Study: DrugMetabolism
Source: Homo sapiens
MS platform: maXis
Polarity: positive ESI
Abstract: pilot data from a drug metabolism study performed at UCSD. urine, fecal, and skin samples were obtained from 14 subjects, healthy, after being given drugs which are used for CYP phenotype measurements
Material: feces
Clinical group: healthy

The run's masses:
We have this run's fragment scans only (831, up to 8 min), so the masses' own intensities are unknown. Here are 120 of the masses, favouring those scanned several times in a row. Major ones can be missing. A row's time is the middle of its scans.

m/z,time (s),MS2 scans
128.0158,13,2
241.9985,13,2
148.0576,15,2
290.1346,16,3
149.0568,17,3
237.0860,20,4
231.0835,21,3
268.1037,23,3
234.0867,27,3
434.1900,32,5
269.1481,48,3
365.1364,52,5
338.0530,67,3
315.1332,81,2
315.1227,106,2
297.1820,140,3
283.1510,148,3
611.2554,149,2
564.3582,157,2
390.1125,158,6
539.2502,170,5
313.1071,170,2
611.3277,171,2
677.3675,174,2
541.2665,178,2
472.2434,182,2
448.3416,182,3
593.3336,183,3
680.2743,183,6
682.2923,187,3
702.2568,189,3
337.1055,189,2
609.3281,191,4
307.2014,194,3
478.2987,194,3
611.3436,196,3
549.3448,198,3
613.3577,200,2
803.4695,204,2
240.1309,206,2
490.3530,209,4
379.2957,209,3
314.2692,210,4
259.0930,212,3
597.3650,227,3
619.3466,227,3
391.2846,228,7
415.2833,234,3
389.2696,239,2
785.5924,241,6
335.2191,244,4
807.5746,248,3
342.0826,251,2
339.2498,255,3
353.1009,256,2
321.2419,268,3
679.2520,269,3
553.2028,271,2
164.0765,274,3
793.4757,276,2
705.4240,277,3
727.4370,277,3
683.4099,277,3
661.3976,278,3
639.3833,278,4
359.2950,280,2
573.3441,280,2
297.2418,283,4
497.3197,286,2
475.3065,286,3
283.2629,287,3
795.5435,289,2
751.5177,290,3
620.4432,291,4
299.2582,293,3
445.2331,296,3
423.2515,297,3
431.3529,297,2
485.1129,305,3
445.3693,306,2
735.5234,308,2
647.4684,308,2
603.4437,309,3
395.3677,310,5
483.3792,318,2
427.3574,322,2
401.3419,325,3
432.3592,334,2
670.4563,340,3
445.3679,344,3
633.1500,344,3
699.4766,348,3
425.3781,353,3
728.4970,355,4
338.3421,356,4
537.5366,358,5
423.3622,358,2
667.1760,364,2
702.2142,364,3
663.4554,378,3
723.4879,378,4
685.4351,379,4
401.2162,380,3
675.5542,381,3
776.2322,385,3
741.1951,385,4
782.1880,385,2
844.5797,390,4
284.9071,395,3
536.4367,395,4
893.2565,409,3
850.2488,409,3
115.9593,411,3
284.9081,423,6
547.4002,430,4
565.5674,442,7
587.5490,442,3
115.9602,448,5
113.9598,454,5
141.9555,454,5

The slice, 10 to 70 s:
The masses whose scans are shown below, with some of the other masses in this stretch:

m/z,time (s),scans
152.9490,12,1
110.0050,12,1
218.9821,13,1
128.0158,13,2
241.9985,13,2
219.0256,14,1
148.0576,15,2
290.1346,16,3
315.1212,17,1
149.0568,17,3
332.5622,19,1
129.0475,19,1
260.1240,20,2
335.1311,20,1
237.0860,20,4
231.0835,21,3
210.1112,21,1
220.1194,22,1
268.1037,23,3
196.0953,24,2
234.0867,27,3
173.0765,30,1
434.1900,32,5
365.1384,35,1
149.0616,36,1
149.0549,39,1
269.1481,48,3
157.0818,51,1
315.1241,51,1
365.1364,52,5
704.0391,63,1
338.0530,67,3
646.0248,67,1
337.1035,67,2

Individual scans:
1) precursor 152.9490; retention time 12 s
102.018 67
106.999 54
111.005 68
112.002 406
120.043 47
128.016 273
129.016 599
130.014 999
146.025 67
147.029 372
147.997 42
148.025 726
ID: No confident match or formula.

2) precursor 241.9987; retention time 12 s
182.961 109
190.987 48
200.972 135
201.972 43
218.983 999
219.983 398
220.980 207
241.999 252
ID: Reads as inorganic or metal-containing ion. (p = 0.80)

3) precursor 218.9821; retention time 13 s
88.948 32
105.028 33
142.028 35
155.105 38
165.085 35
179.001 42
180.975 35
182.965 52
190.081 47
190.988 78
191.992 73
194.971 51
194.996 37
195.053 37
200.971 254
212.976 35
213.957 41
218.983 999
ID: Ion formula probably C3H9O7P2+.

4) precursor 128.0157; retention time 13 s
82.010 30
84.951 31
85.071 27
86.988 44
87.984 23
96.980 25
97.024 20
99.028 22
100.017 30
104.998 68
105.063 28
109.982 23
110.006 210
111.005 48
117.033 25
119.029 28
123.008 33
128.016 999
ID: Ion formula C5H6NOS+; adduct and structure open. This scan alone may not settle the call.

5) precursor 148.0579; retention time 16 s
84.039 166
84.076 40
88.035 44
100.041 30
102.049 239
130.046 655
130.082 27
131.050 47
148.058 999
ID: Ion formula probably C3H11NNaO4+. This ion alone may not settle the call. (p = 0.84).
Peaks:
  148.058 C3H11NNaO4+ precursor
  130.046 C3H9NNaO3+

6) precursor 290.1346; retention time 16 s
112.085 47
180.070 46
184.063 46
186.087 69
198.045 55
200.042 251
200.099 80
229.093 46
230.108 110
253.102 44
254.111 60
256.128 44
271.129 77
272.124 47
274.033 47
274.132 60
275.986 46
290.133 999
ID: Mass differences fit H2O to 272.124, 2 H2O to 254.111.

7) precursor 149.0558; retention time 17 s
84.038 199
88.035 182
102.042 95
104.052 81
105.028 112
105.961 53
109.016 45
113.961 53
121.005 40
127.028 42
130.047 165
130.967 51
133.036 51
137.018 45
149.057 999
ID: Ion formula probably C7H10NaO2+. This scan alone may not settle the call.

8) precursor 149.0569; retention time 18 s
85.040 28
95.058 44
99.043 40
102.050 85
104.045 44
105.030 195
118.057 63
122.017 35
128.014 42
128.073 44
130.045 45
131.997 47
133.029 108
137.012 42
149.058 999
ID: Mass differences fit CH2O2 + H2O to 85.040. By mass alone: 85.040 C3H5N2O+.

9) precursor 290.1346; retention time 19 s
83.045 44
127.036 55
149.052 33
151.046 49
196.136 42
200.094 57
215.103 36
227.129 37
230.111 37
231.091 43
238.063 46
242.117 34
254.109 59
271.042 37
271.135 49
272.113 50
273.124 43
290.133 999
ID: Ion formula probably C11H20N3O6+. This scan alone may not settle the call.

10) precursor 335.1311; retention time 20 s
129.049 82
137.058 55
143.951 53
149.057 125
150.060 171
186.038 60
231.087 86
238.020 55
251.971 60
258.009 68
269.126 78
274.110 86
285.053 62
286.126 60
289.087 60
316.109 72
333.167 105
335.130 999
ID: Mass differences fit C2H6O to 289.087.

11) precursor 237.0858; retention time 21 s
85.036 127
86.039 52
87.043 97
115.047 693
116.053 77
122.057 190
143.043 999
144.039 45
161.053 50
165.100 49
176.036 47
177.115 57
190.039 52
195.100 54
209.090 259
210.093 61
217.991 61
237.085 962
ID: Ion formula probably C9H14N2NaO4+. This ion alone may not settle the call. (p = 0.57).
Peaks:
  237.085 C9H14N2NaO4+ precursor
  209.090 C8H14N2NaO3+
  161.053 C3H10N2NaO4+
  122.057 C5H9NNaO+
  115.047 C2H8N2NaO2+
  87.043 C4H7O2+

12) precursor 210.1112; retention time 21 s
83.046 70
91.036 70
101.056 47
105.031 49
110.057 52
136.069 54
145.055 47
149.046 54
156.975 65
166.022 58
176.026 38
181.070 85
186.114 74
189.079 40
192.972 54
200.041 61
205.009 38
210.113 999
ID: Ion formula probably C11H16NO3+. This scan alone may not settle the call.

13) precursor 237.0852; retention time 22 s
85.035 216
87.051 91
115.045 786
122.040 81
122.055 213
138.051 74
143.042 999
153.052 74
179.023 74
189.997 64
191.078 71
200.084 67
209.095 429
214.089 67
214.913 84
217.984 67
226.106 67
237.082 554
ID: Ion formula probably C9H14N2NaO4+. This ion alone may not settle the call.

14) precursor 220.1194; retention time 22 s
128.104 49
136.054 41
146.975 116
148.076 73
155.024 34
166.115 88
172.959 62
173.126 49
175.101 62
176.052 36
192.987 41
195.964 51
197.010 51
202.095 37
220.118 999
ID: Ion formula C10H14N5O+; adduct and structure open. This scan alone may not settle the call.

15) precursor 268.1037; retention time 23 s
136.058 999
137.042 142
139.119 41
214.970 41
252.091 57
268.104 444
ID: Likely Adenosine, Nc1ncnc2c1ncn2C1OC(CO)C(O)C1O (C10H13N5O4, [M+H]+). This scan alone may not settle the call. (p = 0.76).
Candidates for C10H13N5O4 [M+H]+, with the chance of each:
  Adenosine, Nc1ncnc2c1ncn2C1OC(CO)C(O)C1O: 0.76
  something else: 0.24

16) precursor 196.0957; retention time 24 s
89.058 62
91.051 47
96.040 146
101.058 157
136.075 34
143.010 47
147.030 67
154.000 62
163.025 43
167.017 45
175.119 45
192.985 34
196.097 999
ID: Mass differences fit C2H4O2 to 136.075. By mass alone: 89.058 C4H9O2+.

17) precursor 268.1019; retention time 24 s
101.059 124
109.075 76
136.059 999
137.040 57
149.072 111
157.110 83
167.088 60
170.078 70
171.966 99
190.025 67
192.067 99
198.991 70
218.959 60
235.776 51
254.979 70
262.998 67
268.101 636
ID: [M+H]+ of C10H13N5O4; a weak lead is Adenosine, Nc1ncnc2c1ncn2C1OC(CO)C(O)C1O or something close to it. This scan alone may not settle the call. (p = 0.70).
Candidates for C10H13N5O4 [M+H]+, with the chance of each:
  Adenosine, Nc1ncnc2c1ncn2C1OC(CO)C(O)C1O: 0.44
  something else: 0.56
Peaks:
  268.101 C10H14N5O4+ precursor
  149.072 C8H9N2O+
  136.059 C4H10NO4+
  109.075 C6H9N2+
  101.059 C5H9O2+

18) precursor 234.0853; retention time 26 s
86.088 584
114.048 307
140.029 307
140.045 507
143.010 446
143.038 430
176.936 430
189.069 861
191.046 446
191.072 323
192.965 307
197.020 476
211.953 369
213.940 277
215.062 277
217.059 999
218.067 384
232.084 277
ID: Ion formula probably C9H13N3NaO3+. This ion alone may not settle the call.

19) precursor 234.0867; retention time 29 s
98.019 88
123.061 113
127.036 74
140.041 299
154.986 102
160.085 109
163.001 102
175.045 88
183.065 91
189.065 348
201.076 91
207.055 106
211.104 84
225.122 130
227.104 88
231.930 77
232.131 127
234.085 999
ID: Mass differences fit CH3NO to 189.065, C2H2O3 to 160.085.

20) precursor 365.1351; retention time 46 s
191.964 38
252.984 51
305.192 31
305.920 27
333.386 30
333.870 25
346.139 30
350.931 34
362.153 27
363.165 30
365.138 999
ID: Ion formula probably C20H22NaO5+. This ion alone may not settle the call.

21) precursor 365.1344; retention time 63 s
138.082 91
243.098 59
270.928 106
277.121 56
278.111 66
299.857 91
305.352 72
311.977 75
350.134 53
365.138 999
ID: Ion formula probably C20H22NaO5+. This ion alone may not settle the call.

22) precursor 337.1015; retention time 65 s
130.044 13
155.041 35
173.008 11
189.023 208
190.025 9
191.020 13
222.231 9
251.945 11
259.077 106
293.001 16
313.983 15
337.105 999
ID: Ion formula probably C18H18NaO5+. This ion alone may not settle the call.

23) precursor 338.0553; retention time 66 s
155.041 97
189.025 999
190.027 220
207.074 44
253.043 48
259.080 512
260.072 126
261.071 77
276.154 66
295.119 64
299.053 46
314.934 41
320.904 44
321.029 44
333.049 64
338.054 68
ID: Likely famotidine, NC(N)=Nc1nc(CSCCC(N)=NS(N)(=O)=O)cs1 (C8H15N7O2S3, [M+H]+). (p = 0.88). Class: Azoles. This scan alone may not settle the call.
Candidates for C8H15N7O2S3 [M+H]+, with the chance of each:
  famotidine, NC(N)=Nc1nc(CSCCC(N)=NS(N)(=O)=O)cs1: 0.88
  something else: 0.12
Peaks:
  338.054 C8H16N7O2S3+ precursor
  260.072 C7H14N7S2+
  259.080 C8H15N6S2+ (*N=C(N)CCSCc1csc(N=C(N)N)n1)
  207.074 C6H15N4S2+
  189.025 C5H9N4S2+ (*SCc1csc(N=C(N)N)n1)

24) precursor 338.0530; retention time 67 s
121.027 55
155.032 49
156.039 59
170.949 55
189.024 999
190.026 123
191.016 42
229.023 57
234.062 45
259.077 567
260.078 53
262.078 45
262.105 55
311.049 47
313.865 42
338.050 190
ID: Likely famotidine, NC(N)=Nc1nc(CSCCC(N)=NS(N)(=O)=O)cs1 (C8H15N7O2S3, [M+H]+). (p = 0.90). Class: Azoles.
Candidates for C8H15N7O2S3 [M+H]+, with the chance of each:
  famotidine, NC(N)=Nc1nc(CSCCC(N)=NS(N)(=O)=O)cs1: 0.90
  something else: 0.10
Peaks:
  338.050 C8H16N7O2S3+ precursor
  262.105 C7H16N7O2S+
  262.078 C8H16N5OS2+
  259.077 C8H15N6S2+ (*N=C(N)CCSCc1csc(N=C(N)N)n1)
  229.023 C4H13N4OS3+
  189.024 C5H9N4S2+ (*SCc1csc(N=C(N)N)n1)

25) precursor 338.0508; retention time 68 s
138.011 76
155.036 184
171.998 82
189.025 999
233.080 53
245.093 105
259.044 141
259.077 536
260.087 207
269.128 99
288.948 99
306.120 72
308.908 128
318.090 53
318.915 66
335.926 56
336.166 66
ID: [M+H]+ of C8H15N7O2S3; best candidate, uncertain: famotidine, NC(N)=Nc1nc(CSCCC(N)=NS(N)(=O)=O)cs1. (p = 0.67). Class: Azoles.
Candidates for C8H15N7O2S3 [M+H]+, with the chance of each:
  famotidine, NC(N)=Nc1nc(CSCCC(N)=NS(N)(=O)=O)cs1: 0.67
  NOS(=O)N=C(N)CCSCc1csc(N=C(N)N)n1: 0.03
  something else: 0.30
Peaks:
  259.077 C8H15N6S2+
  233.080 C6H13N6O2S+
  189.025 C5H9N4S2+
  171.998 C5H6N3S2+
  138.011 C5H4N3S+

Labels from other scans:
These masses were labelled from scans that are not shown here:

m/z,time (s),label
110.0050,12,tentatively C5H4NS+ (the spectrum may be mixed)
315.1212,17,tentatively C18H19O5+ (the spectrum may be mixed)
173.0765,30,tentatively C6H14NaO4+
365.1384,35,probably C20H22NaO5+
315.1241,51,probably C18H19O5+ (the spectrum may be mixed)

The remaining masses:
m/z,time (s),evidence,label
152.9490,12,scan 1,unlabelled
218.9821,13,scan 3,tentatively C3H9O7P2+
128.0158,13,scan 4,probably C5H6NOS+
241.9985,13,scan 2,probably an inorganic or metal-containing ion
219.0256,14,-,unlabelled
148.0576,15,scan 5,tentatively C3H11NNaO4+
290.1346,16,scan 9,tentatively C11H20N3O6+
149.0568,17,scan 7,tentatively C7H10NaO2+
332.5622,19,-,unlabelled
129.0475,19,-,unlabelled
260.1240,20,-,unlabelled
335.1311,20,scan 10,unlabelled
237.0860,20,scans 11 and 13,tentatively C9H14N2NaO4+
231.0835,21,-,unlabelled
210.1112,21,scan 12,tentatively C11H16NO3+
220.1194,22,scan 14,probably C10H14N5O+
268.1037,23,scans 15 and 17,"likely Adenosine, C10H13N5O4 [M+H]+"
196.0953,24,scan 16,unlabelled
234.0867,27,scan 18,tentatively C9H13N3NaO3+
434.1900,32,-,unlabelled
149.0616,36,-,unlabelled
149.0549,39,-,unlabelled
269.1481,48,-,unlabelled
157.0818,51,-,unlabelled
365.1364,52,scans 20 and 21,tentatively C20H22NaO5+
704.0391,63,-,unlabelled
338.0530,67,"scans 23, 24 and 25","likely famotidine, C8H15N7O2S3 [M+H]+"
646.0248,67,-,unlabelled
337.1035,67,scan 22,tentatively C18H18NaO5+